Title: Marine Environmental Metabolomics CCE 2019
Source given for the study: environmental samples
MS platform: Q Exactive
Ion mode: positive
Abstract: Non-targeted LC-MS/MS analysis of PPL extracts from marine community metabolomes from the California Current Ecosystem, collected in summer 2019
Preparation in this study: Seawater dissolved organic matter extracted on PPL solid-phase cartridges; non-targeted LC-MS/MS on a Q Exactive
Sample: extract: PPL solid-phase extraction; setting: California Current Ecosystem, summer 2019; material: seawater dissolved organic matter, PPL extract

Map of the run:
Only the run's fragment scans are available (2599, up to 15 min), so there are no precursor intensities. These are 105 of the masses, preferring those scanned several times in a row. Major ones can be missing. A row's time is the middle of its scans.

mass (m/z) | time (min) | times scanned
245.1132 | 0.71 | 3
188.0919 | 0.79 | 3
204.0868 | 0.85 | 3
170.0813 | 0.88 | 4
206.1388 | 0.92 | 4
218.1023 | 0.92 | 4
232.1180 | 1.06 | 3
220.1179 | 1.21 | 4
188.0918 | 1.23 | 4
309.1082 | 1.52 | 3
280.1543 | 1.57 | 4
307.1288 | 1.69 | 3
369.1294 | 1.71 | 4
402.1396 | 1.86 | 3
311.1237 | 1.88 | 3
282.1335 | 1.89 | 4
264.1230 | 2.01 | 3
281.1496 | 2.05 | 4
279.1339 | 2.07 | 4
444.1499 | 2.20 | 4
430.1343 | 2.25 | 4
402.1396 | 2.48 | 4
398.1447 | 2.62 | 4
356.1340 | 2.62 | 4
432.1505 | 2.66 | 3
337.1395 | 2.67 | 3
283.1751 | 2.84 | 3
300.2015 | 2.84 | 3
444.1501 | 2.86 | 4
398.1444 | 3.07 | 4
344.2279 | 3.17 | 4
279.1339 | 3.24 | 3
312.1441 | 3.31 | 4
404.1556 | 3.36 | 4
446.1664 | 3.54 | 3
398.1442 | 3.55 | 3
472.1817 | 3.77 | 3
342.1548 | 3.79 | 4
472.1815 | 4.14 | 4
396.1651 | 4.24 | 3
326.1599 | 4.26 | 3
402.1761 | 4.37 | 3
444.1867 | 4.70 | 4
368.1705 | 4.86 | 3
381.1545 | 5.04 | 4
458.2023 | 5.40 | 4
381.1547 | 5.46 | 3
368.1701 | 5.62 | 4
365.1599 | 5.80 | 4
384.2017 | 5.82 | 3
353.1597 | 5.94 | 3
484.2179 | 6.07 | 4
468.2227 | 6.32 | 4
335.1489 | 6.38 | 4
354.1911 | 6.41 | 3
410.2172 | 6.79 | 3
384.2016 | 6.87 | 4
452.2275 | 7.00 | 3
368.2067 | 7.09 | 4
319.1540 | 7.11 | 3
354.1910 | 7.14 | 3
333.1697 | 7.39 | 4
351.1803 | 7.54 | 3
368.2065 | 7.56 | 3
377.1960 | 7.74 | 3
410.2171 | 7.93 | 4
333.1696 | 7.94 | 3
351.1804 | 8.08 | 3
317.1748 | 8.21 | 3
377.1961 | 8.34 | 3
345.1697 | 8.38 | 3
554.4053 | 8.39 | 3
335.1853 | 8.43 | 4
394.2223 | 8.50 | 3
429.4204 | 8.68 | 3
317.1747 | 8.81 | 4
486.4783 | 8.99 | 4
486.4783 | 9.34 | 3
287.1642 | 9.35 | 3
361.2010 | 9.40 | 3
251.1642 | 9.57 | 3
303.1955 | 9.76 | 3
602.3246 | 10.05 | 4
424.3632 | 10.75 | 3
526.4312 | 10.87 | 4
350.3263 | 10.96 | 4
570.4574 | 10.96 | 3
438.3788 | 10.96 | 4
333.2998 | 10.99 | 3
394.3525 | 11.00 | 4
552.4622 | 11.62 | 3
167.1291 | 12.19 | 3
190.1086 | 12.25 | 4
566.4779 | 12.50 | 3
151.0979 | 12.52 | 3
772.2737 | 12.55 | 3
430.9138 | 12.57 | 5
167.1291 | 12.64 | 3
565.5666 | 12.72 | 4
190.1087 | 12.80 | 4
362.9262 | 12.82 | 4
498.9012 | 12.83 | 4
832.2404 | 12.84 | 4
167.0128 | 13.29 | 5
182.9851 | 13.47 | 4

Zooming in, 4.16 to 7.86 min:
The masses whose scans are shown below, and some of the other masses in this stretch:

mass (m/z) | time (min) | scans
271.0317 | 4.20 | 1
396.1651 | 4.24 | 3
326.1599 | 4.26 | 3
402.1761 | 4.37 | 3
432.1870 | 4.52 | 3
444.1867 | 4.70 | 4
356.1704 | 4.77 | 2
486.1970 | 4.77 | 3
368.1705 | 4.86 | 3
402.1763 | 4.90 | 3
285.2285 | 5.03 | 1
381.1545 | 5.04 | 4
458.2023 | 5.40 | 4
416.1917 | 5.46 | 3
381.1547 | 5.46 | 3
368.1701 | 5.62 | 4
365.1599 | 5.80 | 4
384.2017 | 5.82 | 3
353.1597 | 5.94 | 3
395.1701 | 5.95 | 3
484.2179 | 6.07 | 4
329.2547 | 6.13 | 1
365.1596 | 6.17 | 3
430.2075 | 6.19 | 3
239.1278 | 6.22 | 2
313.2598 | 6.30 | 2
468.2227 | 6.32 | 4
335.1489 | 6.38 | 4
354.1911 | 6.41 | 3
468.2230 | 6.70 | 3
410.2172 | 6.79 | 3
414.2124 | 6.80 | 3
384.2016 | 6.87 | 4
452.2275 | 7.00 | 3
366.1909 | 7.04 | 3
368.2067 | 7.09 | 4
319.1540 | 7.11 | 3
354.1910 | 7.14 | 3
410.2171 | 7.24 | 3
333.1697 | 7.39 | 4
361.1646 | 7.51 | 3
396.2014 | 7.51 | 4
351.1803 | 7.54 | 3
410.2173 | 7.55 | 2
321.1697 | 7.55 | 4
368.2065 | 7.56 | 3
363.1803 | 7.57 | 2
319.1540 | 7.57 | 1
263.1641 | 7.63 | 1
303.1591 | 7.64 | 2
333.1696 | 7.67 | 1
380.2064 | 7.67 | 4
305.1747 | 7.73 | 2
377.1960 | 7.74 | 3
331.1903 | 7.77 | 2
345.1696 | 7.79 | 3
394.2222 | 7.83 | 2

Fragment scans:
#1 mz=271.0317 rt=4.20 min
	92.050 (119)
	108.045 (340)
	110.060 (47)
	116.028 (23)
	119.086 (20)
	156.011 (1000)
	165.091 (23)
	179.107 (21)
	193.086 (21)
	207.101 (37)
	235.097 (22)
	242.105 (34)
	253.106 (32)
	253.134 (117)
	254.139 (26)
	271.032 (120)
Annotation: [M+H]+ of C9H10N4O2S2, probably sulfamethizole, Cc1nnc(NS(=O)(=O)c2ccc(N)cc2)s1. Likely class: Benzene and substituted derivatives.
Candidates for C9H10N4O2S2 [M+H]+, with the chance of each: sulfamethizole, Cc1nnc(NS(=O)(=O)c2ccc(N)cc2)s1 0.89; something else 0.11
Assigned peaks: 92.050: C6H6N+; 108.045: C6H6NO+; 110.060: C6H8NO+; 156.011: C6H6NO2S+; 271.032: C9H11N4O2S2+ (precursor)

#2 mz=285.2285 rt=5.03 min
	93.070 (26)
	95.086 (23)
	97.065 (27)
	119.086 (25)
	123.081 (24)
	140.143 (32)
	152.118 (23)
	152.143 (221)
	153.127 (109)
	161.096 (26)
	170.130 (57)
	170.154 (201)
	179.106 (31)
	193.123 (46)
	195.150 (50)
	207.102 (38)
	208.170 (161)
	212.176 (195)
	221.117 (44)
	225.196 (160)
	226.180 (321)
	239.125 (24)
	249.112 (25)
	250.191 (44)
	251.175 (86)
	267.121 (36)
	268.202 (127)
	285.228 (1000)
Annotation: C14H29N4O2+; most likely C14H28N4O2 as [M+H]+. No structure assigned.
Assigned peaks: 93.070: C7H9+; 95.086: C7H11+; 97.065: C6H9O+; 119.086: C9H11+; 123.081: C8H11O+; 140.143: C9H18N+; 152.118: C8H14N3+; 152.143: C10H18N+; 153.127: C10H17O+; 170.130: C8H16N3O+; 170.154: C10H20NO+; 195.150: C11H19N2O+ (C3H10N2O lost); 208.170: C13H22NO+ (CH7N3O lost); 212.176: C11H22N3O+ (C3H7NO lost); 225.196: C13H25N2O+ (CH4N2O lost); 226.180: C13H24NO2+ (CH5N3 lost); 285.228: C14H29N4O2+ (precursor)

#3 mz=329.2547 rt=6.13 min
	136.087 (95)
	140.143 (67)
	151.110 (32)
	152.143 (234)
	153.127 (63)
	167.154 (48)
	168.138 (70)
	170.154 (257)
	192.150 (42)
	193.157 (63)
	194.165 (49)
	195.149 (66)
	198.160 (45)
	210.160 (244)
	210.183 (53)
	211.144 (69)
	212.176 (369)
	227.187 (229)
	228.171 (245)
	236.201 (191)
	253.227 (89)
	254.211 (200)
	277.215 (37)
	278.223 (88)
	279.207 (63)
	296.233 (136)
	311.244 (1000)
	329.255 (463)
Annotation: C16H33N4O3+; most likely C16H32N4O3 as [M+H]+. No structure assigned.
Assigned peaks: 136.087: C7H10N3+; 140.143: C9H18N+; 152.143: C10H18N+; 153.127: C10H17O+; 167.154: C10H19N2+; 168.138: C10H18NO+; 170.154: C10H20NO+; 194.165: C11H20N3+; 195.149: C11H19N2O+; 198.160: C10H20N3O+; 210.160: C11H20N3O+; 211.144: C11H19N2O2+; 212.176: C11H22N3O+; 227.187: C11H23N4O+; 228.171: C11H22N3O2+; 236.201: C15H26NO+ (CH7N3O2 lost); 253.227: C15H29N2O+ (CH4N2O2 lost); 329.255: C16H33N4O3+ (precursor)

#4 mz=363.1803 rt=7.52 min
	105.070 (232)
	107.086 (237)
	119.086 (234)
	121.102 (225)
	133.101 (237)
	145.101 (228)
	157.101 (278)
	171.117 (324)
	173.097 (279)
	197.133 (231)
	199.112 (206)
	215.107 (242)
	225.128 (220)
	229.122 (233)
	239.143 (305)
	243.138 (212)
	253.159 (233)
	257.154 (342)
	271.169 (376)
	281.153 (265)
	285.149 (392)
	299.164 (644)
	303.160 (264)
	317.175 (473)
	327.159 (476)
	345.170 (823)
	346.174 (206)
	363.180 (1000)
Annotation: C20H27O6+; most likely C20H26O6 as [M+H]+. No structure assigned.
Assigned peaks: 105.070: C8H9+; 107.086: C8H11+; 119.086: C9H11+; 121.102: C9H13+; 133.101: C10H13+; 145.101: C11H13+; 157.101: C12H13+; 171.117: C13H15+; 173.097: C12H13O+; 197.133: C15H17+; 199.112: C14H15O+; 215.107: C14H15O2+; 225.128: C16H17O+; 229.122: C15H17O2+; 243.138: C16H19O2+; 253.159: C18H21O+; 257.154: C17H21O2+; 271.169: C18H23O2+ (C2H4O4 lost); 285.149: C18H21O3+ (C2H6O3 lost); 299.164: C19H23O3+ (CH2O2 + H2O lost); 303.160: C18H23O4+ (C2H4O2 lost); 345.170: C20H25O5+ (H2O lost); 363.180: C20H27O6+ (precursor)

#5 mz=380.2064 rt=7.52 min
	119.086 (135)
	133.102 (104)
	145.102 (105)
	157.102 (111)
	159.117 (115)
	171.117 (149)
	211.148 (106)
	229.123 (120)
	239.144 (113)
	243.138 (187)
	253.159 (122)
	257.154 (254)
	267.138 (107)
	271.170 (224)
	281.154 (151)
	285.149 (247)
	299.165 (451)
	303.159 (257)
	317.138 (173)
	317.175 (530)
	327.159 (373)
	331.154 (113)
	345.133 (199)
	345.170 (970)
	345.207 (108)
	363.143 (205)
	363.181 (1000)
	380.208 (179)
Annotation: C20H30NO6+; most likely C20H26O6 as [M+NH4]+. No structure assigned.
Assigned peaks: 119.086: C9H11+; 133.102: C10H13+; 145.102: C11H13+; 157.102: C12H13+; 159.117: C12H15+; 171.117: C13H15+; 229.123: C15H17O2+; 239.144: C17H19O+; 253.159: C18H21O+; 257.154: C17H21O2+; 267.138: C18H19O2+; 271.170: C18H23O2+; 281.154: C19H21O2+; 285.149: C18H21O3+; 299.165: C19H23O3+; 317.138: C18H21O5+; 317.175: C19H25O4+ (CH5NO2 lost); 327.159: C20H23O4+ (2 H2O + NH3 lost); 345.170: C20H25O5+ (H2O + NH3 lost); 363.181: C20H27O6+ (NH3 lost); 380.208: C20H30NO6+ (precursor)

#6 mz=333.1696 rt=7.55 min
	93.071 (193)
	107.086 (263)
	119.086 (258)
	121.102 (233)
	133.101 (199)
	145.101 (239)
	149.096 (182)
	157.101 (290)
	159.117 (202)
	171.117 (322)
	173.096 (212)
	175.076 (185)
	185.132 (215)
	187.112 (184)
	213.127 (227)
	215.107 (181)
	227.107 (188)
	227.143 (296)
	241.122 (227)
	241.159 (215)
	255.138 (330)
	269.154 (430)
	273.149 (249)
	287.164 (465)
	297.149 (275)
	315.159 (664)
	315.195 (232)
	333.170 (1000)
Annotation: Ion formula C19H25O5+; adduct and structure open.
Assigned peaks: 93.071: C7H9+; 107.086: C8H11+; 119.086: C9H11+; 121.102: C9H13+; 133.101: C10H13+; 145.101: C11H13+; 149.096: C10H13O+; 157.101: C12H13+; 159.117: C12H15+; 171.117: C13H15+; 173.096: C12H13O+; 175.076: C11H11O2+; 185.132: C14H17+; 187.112: C13H15O+; 213.127: C15H17O+; 215.107: C14H15O2+; 227.107: C15H15O2+; 227.143: C16H19O+; 241.122: C16H17O2+ (C3H8O3 lost); 241.159: C17H21O+ (C2H4O4 lost); 269.154: C18H21O2+ (CH2O2 + H2O lost); 273.149: C17H21O3+ (C2H4O2 lost); 287.164: C18H23O3+ (CH2O2 lost); 297.149: C19H21O3+ (2 H2O lost); 315.159: C19H23O4+ (H2O lost); 333.170: C19H25O5+ (precursor)

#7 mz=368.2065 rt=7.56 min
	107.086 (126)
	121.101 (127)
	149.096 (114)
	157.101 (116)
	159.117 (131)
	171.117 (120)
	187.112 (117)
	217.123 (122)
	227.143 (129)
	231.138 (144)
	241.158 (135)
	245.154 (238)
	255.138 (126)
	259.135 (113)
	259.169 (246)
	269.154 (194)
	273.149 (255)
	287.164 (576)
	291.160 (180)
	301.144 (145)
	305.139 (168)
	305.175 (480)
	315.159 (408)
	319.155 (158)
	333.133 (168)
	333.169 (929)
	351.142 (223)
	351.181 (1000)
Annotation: C19H30NO6+; most likely C19H26O6 as [M+NH4]+. No structure assigned.
Assigned peaks: 107.086: C8H11+; 121.101: C9H13+; 149.096: C10H13O+; 157.101: C12H13+; 159.117: C12H15+; 171.117: C13H15+; 187.112: C13H15O+; 217.123: C14H17O2+; 231.138: C15H19O2+; 245.154: C16H21O2+; 255.138: C17H19O2+; 259.135: C16H19O3+; 259.169: C17H23O2+; 269.154: C18H21O2+; 273.149: C17H21O3+; 291.160: C17H23O4+ (C2H7NO2 lost); 301.144: C18H21O4+; 305.139: C17H21O5+; 305.175: C18H25O4+ (CH5NO2 lost); 315.159: C19H23O4+ (2 H2O + NH3 lost); 319.155: C18H23O5+; 351.181: C19H27O6+ (NH3 lost)

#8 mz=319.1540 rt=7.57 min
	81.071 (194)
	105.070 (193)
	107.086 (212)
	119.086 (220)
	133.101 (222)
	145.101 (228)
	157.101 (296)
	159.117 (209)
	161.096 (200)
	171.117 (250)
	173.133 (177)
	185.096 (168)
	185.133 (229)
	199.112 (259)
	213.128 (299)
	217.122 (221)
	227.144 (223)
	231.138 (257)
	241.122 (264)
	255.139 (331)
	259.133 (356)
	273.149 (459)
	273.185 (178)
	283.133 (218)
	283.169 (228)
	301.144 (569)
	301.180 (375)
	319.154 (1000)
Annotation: Ion formula C18H23O5+; adduct and structure open.
Assigned peaks: 81.071: C6H9+; 105.070: C8H9+; 107.086: C8H11+; 119.086: C9H11+; 133.101: C10H13+; 145.101: C11H13+; 157.101: C12H13+; 159.117: C12H15+; 161.096: C11H13O+; 171.117: C13H15+; 173.133: C13H17+; 185.096: C13H13O+; 185.133: C14H17+; 199.112: C14H15O+; 213.128: C15H17O+; 227.144: C16H19O+ (C2H4O4 lost); 241.122: C16H17O2+ (C2H6O3 lost); 255.139: C17H19O2+ (CH2O2 + H2O lost); 259.133: C16H19O3+ (C2H4O2 lost); 273.149: C17H21O3+ (CH2O2 lost); 283.133: C18H19O3+ (2 H2O lost); 301.144: C18H21O4+ (H2O lost); 319.154: C18H23O5+ (precursor)

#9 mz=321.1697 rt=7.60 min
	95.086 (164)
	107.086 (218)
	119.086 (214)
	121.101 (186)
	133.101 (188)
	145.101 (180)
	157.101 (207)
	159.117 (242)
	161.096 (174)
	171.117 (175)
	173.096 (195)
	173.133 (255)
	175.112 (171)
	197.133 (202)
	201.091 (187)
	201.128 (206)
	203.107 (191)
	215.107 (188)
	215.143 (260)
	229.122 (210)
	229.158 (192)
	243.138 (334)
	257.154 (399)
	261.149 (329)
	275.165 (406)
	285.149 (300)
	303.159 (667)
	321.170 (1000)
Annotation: C18H25O5+; most likely C18H24O5 as [M+H]+. No structure assigned.
Assigned peaks: 95.086: C7H11+; 107.086: C8H11+; 119.086: C9H11+; 121.101: C9H13+; 133.101: C10H13+; 145.101: C11H13+; 157.101: C12H13+; 159.117: C12H15+; 161.096: C11H13O+; 171.117: C13H15+; 173.096: C12H13O+; 173.133: C13H17+; 175.112: C12H15O+; 197.133: C15H17+; 201.091: C13H13O2+; 201.128: C14H17O+; 203.107: C13H15O2+; 215.107: C14H15O2+; 215.143: C15H19O+; 229.122: C15H17O2+ (C3H8O3 lost); 243.138: C16H19O2+ (C2H6O3 lost); 257.154: C17H21O2+ (CH2O2 + H2O lost); 261.149: C16H21O3+ (C2H4O2 lost); 275.165: C17H23O3+ (CH2O2 lost); 285.149: C18H21O3+ (2 H2O lost); 303.159: C18H23O4+ (H2O lost); 321.170: C18H25O5+ (precursor)

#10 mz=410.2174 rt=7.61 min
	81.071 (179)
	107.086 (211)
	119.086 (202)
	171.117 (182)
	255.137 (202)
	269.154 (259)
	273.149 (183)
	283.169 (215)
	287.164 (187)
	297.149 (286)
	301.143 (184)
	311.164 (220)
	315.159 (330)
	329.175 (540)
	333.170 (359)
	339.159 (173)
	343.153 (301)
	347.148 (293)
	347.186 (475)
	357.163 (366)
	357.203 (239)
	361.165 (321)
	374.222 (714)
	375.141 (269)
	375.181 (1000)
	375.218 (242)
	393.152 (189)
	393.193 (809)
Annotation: C21H32NO7+; most likely C21H28O7 as [M+NH4]+. No structure assigned.
Assigned peaks: 81.071: C6H9+; 107.086: C8H11+; 119.086: C9H11+; 171.117: C13H15+; 269.154: C18H21O2+; 273.149: C17H21O3+; 297.149: C19H21O3+; 315.159: C19H23O4+; 329.175: C20H25O4+; 347.186: C20H27O5+ (CH5NO2 lost); 361.165: C20H25O6+; 375.181: C21H27O6+ (H2O + NH3 lost); 393.193: C21H29O7+ (NH3 lost)

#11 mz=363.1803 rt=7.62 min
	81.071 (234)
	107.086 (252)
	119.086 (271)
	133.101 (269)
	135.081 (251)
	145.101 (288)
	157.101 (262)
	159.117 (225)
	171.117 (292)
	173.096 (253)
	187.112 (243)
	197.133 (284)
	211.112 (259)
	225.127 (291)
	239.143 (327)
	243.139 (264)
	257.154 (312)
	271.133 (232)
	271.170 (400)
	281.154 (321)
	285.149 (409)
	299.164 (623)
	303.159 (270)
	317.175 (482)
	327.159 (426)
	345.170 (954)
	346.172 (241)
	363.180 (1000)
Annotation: Ion formula C20H27O6+; adduct and structure open.
Assigned peaks: 81.071: C6H9+; 107.086: C8H11+; 119.086: C9H11+; 133.101: C10H13+; 135.081: C9H11O+; 145.101: C11H13+; 157.101: C12H13+; 159.117: C12H15+; 171.117: C13H15+; 173.096: C12H13O+; 187.112: C13H15O+; 197.133: C15H17+; 211.112: C15H15O+; 225.127: C16H17O+; 239.143: C17H19O+; 243.139: C16H19O2+; 257.154: C17H21O2+; 271.133: C17H19O3+ (C3H8O3 lost); 271.170: C18H23O2+ (C2H4O4 lost); 281.154: C19H21O2+; 285.149: C18H21O3+ (C2H6O3 lost); 299.164: C19H23O3+ (CH2O2 + H2O lost); 303.159: C18H23O4+ (C2H4O2 lost); 317.175: C19H25O4+ (CH2O2 lost); 327.159: C20H23O4+ (2 H2O lost); 345.170: C20H25O5+ (H2O lost); 363.180: C20H27O6+ (precursor)

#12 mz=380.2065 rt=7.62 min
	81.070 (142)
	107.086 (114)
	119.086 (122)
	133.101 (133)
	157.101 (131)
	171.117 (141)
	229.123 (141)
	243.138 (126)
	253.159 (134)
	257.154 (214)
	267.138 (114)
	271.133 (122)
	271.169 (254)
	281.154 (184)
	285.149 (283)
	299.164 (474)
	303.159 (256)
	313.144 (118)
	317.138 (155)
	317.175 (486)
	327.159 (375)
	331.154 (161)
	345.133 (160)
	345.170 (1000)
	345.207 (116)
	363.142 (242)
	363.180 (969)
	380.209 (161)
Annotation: C20H30NO6+; most likely C20H26O6 as [M+NH4]+. No structure assigned.
Assigned peaks: 81.070: C6H9+; 107.086: C8H11+; 119.086: C9H11+; 133.101: C10H13+; 157.101: C12H13+; 171.117: C13H15+; 229.123: C15H17O2+; 243.138: C16H19O2+; 253.159: C18H21O+; 257.154: C17H21O2+; 271.133: C17H19O3+; 281.154: C19H21O2+; 285.149: C18H21O3+; 303.159: C18H23O4+ (C2H7NO2 lost); 313.144: C19H21O4+; 317.175: C19H25O4+ (CH5NO2 lost); 331.154: C19H23O5+; 345.170: C20H25O5+ (H2O + NH3 lost); 363.180: C20H27O6+ (NH3 lost); 380.209: C20H30NO6+ (precursor)

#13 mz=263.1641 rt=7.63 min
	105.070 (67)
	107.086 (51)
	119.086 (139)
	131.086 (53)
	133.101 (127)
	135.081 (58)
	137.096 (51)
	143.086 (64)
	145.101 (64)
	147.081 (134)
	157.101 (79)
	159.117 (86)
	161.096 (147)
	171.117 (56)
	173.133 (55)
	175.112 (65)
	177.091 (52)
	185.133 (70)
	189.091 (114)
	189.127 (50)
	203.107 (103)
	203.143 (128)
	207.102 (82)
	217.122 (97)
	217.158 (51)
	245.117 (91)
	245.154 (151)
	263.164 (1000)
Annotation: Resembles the [M+H]+ spectrum of parthenolide (C=C1C(=O)OC2C1CCC(C)=CCCC1(C)OC21, m/z 249.1485); the precursor differs by +CH2. (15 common, 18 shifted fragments) So [M+H]+ of C16H22O3. Treat the relationship as a lead only.
Assigned peaks: 105.070: C8H9+; 107.086: C8H11+; 119.086: C9H11+; 131.086: C10H11+; 133.101: C10H13+; 135.081: C9H11O+; 137.096: C9H13O+; 143.086: C11H11+; 145.101: C11H13+; 147.081: C10H11O+; 157.101: C12H13+; 159.117: C12H15+; 161.096: C11H13O+; 171.117: C13H15+ (C3H8O3 lost); 173.133: C13H17+ (C3H6O3 lost); 175.112: C12H15O+ (C4H8O2 lost); 185.133: C14H17+ (C2H6O3 lost); 189.091: C12H13O2+ (C4H10O lost); 189.127: C13H17O+ (C3H6O2 lost); 203.107: C13H15O2+ (C3H8O lost); 203.143: C14H19O+ (C2H4O2 lost); 217.122: C14H17O2+ (C2H6O lost); 245.154: C16H21O2+ (H2O lost); 263.164: C16H23O3+ (precursor)

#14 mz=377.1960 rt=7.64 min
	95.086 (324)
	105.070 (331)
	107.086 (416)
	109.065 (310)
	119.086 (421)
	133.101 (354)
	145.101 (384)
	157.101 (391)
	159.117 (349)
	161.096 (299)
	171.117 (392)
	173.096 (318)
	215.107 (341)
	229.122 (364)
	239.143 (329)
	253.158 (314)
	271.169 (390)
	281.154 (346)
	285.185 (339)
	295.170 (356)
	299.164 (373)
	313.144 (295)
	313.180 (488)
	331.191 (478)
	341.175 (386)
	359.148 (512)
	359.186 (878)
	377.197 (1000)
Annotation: C21H29O6+; most likely C21H28O6 as [M+H]+. No structure assigned.
Assigned peaks: 95.086: C7H11+; 105.070: C8H9+; 107.086: C8H11+; 109.065: C7H9O+; 119.086: C9H11+; 133.101: C10H13+; 145.101: C11H13+; 157.101: C12H13+; 159.117: C12H15+; 161.096: C11H13O+; 171.117: C13H15+; 173.096: C12H13O+; 215.107: C14H15O2+; 229.122: C15H17O2+; 239.143: C17H19O+; 271.169: C18H23O2+; 281.154: C19H21O2+; 285.185: C19H25O2+ (C2H4O4 lost); 295.170: C20H23O2+; 299.164: C19H23O3+ (C2H6O3 lost); 313.144: C19H21O4+; 313.180: C20H25O3+ (CH2O2 + H2O lost); 331.191: C20H27O4+ (CH2O2 lost); 341.175: C21H25O4+ (2 H2O lost); 359.186: C21H27O5+ (H2O lost); 377.197: C21H29O6+ (precursor)

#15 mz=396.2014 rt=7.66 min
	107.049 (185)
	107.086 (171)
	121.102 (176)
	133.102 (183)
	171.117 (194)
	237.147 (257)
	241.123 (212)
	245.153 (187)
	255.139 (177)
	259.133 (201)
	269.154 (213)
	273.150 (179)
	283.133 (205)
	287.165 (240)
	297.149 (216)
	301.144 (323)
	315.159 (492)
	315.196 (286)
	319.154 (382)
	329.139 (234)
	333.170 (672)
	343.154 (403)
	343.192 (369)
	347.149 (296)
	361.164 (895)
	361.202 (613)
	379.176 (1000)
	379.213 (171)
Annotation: C20H30NO7+; most likely C20H26O7 as [M+NH4]+. No structure assigned.
Assigned peaks: 107.049: C7H7O+; 107.086: C8H11+; 121.102: C9H13+; 133.102: C10H13+; 171.117: C13H15+; 255.139: C17H19O2+; 269.154: C18H21O2+; 273.150: C17H21O3+; 283.133: C18H19O3+; 287.165: C18H23O3+; 297.149: C19H21O3+; 301.144: C18H21O4+; 315.159: C19H23O4+; 319.154: C18H23O5+ (C2H7NO2 lost); 329.139: C19H21O5+; 333.170: C19H25O5+ (CH5NO2 lost); 347.149: C19H23O6+; 379.176: C20H27O7+ (NH3 lost)

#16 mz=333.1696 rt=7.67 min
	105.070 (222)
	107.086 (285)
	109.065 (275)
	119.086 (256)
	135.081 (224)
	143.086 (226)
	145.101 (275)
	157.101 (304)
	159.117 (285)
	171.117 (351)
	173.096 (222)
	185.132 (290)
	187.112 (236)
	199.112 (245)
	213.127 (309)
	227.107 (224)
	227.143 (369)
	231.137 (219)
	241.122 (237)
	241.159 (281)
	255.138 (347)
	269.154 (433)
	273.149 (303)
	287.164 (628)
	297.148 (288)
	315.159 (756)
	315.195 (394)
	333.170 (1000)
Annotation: Ion formula C19H25O5+; adduct and structure open.
Assigned peaks: 105.070: C8H9+; 107.086: C8H11+; 109.065: C7H9O+; 119.086: C9H11+; 135.081: C9H11O+; 143.086: C11H11+; 145.101: C11H13+; 157.101: C12H13+; 159.117: C12H15+; 171.117: C13H15+; 173.096: C12H13O+; 185.132: C14H17+; 187.112: C13H15O+; 199.112: C14H15O+; 227.107: C15H15O2+; 227.143: C16H19O+; 241.122: C16H17O2+ (C3H8O3 lost); 241.159: C17H21O+ (C2H4O4 lost); 255.138: C17H19O2+ (C2H6O3 lost); 269.154: C18H21O2+ (CH2O2 + H2O lost); 273.149: C17H21O3+ (C2H4O2 lost); 287.164: C18H23O3+ (CH2O2 lost); 315.159: C19H23O4+ (H2O lost); 333.170: C19H25O5+ (precursor)

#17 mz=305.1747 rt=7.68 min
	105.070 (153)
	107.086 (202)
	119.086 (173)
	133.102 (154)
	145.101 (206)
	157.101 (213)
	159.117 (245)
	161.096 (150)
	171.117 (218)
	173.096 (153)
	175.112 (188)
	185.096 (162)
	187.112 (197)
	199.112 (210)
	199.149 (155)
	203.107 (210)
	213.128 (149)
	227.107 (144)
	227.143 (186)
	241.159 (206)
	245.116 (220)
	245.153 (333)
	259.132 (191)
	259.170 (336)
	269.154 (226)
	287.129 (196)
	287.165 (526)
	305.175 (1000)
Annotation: Ion formula C18H25O4+; adduct and structure open.
Assigned peaks: 105.070: C8H9+; 107.086: C8H11+; 119.086: C9H11+; 133.102: C10H13+; 145.101: C11H13+; 157.101: C12H13+; 159.117: C12H15+; 161.096: C11H13O+; 171.117: C13H15+; 173.096: C12H13O+; 175.112: C12H15O+; 185.096: C13H13O+; 187.112: C13H15O+; 199.112: C14H15O+; 199.149: C15H19+; 203.107: C13H15O2+; 213.128: C15H17O+ (C3H8O3 lost); 227.107: C15H15O2+; 227.143: C16H19O+ (C2H6O3 lost); 241.159: C17H21O+ (CH2O2 + H2O lost); 259.170: C17H23O2+ (CH2O2 lost); 269.154: C18H21O2+ (2 H2O lost); 287.165: C18H23O3+ (H2O lost); 305.175: C18H25O4+ (precursor)

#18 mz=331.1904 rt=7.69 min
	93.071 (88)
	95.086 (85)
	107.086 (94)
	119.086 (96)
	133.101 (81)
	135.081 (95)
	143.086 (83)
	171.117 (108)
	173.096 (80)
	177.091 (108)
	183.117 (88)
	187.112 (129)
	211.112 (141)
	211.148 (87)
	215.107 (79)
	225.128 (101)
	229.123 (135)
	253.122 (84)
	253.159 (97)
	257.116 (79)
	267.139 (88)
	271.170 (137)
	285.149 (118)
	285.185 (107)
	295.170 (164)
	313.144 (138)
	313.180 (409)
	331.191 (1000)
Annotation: Ion formula C20H27O4+; adduct and structure open.
Assigned peaks: 93.071: C7H9+; 95.086: C7H11+; 107.086: C8H11+; 119.086: C9H11+; 133.101: C10H13+; 135.081: C9H11O+; 143.086: C11H11+; 171.117: C13H15+; 173.096: C12H13O+; 177.091: C11H13O2+; 183.117: C14H15+; 187.112: C13H15O+; 211.112: C15H15O+; 211.148: C16H19+; 215.107: C14H15O2+; 225.128: C16H17O+; 229.123: C15H17O2+; 253.122: C17H17O2+; 253.159: C18H21O+ (C2H6O3 lost); 267.139: C18H19O2+; 271.170: C18H23O2+ (C2H4O2 lost); 285.149: C18H21O3+ (C2H6O lost); 285.185: C19H25O2+ (CH2O2 lost); 295.170: C20H23O2+ (2 H2O lost); 313.180: C20H25O3+ (H2O lost); 331.191: C20H27O4+ (precursor)

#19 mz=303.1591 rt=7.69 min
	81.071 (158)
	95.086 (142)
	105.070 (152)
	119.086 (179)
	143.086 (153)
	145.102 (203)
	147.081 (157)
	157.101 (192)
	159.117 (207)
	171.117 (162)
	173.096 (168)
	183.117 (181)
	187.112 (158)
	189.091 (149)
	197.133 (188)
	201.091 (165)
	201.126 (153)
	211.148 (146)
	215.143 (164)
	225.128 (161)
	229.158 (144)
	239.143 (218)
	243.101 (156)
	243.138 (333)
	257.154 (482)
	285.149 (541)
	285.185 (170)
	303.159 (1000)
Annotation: Ion formula C18H23O4+; adduct and structure open.
Assigned peaks: 81.071: C6H9+; 95.086: C7H11+; 105.070: C8H9+; 119.086: C9H11+; 143.086: C11H11+; 145.102: C11H13+; 147.081: C10H11O+; 157.101: C12H13+; 159.117: C12H15+; 171.117: C13H15+; 173.096: C12H13O+; 183.117: C14H15+; 187.112: C13H15O+; 189.091: C12H13O2+; 197.133: C15H17+; 201.091: C13H13O2+; 215.143: C15H19O+ (C3H4O3 lost); 225.128: C16H17O+ (C2H6O3 lost); 239.143: C17H19O+ (CH2O2 + H2O lost); 243.138: C16H19O2+ (C2H4O2 lost); 257.154: C17H21O2+ (CH2O2 lost); 285.149: C18H21O3+ (H2O lost); 303.159: C18H23O4+ (precursor)

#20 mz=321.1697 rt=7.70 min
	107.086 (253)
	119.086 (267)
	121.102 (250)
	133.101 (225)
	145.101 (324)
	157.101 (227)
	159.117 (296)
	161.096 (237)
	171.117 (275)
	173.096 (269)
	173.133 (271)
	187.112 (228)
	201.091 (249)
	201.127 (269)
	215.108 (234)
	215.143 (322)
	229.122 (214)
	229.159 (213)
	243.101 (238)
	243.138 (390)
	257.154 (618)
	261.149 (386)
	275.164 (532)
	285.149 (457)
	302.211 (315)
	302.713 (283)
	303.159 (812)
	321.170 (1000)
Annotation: C18H25O5+; most likely C18H24O5 as [M+H]+. No structure assigned.
Assigned peaks: 107.086: C8H11+; 119.086: C9H11+; 121.102: C9H13+; 133.101: C10H13+; 145.101: C11H13+; 157.101: C12H13+; 159.117: C12H15+; 161.096: C11H13O+; 171.117: C13H15+; 173.096: C12H13O+; 173.133: C13H17+; 187.112: C13H15O+; 201.091: C13H13O2+; 215.108: C14H15O2+; 215.143: C15H19O+; 229.159: C16H21O+ (C2H4O4 lost); 243.101: C15H15O3+; 243.138: C16H19O2+ (C2H6O3 lost); 257.154: C17H21O2+ (CH2O2 + H2O lost); 261.149: C16H21O3+ (C2H4O2 lost); 275.164: C17H23O3+ (CH2O2 lost); 285.149: C18H21O3+ (2 H2O lost); 303.159: C18H23O4+ (H2O lost); 321.170: C18H25O5+ (precursor)

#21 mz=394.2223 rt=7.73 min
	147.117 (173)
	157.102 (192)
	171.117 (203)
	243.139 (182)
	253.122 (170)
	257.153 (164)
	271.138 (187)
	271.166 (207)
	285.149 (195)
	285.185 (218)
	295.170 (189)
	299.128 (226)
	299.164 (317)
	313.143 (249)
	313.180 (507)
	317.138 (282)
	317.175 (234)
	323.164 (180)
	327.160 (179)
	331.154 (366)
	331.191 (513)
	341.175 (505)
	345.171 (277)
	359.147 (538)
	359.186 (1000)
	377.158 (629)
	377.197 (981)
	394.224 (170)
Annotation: C21H32NO6+; most likely C21H28O6 as [M+NH4]+. No structure assigned.
Assigned peaks: 147.117: C11H15+; 157.102: C12H13+; 171.117: C13H15+; 243.139: C16H19O2+; 285.149: C18H21O3+; 285.185: C19H25O2+; 295.170: C20H23O2+; 299.128: C18H19O4+; 299.164: C19H23O3+; 313.143: C19H21O4+; 313.180: C20H25O3+; 327.160: C20H23O4+; 331.191: C20H27O4+ (CH5NO2 lost); 341.175: C21H25O4+ (2 H2O + NH3 lost); 345.171: C20H25O5+; 359.186: C21H27O5+ (H2O + NH3 lost); 377.197: C21H29O6+ (NH3 lost); 394.224: C21H32NO6+ (precursor)

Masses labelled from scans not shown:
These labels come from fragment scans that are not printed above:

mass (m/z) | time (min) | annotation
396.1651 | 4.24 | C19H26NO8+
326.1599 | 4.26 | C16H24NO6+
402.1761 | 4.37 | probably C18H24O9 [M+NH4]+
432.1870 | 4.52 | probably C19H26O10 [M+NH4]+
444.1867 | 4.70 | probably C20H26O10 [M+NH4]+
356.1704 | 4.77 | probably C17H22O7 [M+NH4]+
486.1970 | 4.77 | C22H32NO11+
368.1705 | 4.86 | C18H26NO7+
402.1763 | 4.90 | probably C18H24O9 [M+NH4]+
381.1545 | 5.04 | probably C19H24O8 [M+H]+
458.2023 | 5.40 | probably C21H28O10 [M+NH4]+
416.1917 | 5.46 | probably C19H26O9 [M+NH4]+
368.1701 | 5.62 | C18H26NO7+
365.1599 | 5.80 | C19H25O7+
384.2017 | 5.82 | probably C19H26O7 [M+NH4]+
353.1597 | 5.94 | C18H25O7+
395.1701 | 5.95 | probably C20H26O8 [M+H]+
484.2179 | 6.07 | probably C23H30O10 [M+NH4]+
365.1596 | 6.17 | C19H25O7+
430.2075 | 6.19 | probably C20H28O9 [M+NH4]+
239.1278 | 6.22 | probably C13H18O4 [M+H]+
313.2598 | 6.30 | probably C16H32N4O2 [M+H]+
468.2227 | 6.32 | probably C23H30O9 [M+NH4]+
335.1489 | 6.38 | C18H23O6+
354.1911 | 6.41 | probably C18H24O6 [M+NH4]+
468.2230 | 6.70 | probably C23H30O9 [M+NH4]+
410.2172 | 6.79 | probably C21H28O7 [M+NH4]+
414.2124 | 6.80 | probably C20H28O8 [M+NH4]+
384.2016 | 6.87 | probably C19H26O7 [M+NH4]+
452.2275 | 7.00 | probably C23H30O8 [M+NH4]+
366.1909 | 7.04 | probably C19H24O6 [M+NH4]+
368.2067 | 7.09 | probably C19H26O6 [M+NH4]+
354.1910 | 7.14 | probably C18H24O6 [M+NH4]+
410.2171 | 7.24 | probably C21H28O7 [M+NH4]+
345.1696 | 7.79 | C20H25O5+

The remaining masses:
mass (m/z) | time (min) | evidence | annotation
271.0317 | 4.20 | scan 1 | likely sulfamethizole, C9H10N4O2S2 [M+H]+, often an added standard
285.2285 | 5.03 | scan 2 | probably C14H28N4O2 [M+H]+
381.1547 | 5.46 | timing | probably [M+H-H2O]+ of the molecule that gives 416.1917 (C19H26O9)
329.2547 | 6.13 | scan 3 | probably C16H32N4O3 [M+H]+
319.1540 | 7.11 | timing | probably [M+H-H2O]+ of the molecule that gives 354.1910 (C18H24O6)
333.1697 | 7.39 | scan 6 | C19H25O5+
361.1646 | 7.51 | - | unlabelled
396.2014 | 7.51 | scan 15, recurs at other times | probably C20H26O7 [M+NH4]+ (perhaps background, or a peak's tail)
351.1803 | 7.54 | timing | probably [M+H]+ of the molecule that gives 368.2065 (C19H26O6)
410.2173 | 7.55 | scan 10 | probably C21H28O7 [M+NH4]+
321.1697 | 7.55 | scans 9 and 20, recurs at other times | probably C18H24O5 [M+H]+ (perhaps background, or a peak's tail)
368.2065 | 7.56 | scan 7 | probably C19H26O6 [M+NH4]+
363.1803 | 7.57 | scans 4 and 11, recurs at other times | probably C20H26O6 [M+H]+ (perhaps background, or a peak's tail)
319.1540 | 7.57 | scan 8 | C18H23O5+
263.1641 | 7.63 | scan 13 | probably C16H22O3 [M+H]+
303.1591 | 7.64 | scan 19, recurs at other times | C18H23O4+ (perhaps background, or a peak's tail)
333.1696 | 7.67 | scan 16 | C19H25O5+
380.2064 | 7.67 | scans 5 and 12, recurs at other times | probably C20H26O6 [M+NH4]+ (perhaps background, or a peak's tail)
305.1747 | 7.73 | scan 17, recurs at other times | C18H25O4+ (perhaps background, or a peak's tail)
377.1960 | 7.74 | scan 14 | probably C21H28O6 [M+H]+
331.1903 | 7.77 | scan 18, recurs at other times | C20H27O4+ (perhaps background, or a peak's tail)
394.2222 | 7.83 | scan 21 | probably C21H28O6 [M+NH4]+

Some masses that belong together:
- At 5.46 min, 2 masses probably come from one molecule, C19H26O9: 416.1917 [M+NH4]+ and 381.1547 [M+H-H2O]+.
- At 7.14 min, 2 masses probably come from one molecule, C18H24O6: 354.1910 [M+NH4]+ and 319.1540 [M+H-H2O]+.
- At 7.56 min, 2 masses probably come from one molecule, C19H26O6: 368.2065 [M+NH4]+ and 351.1803 [M+H]+.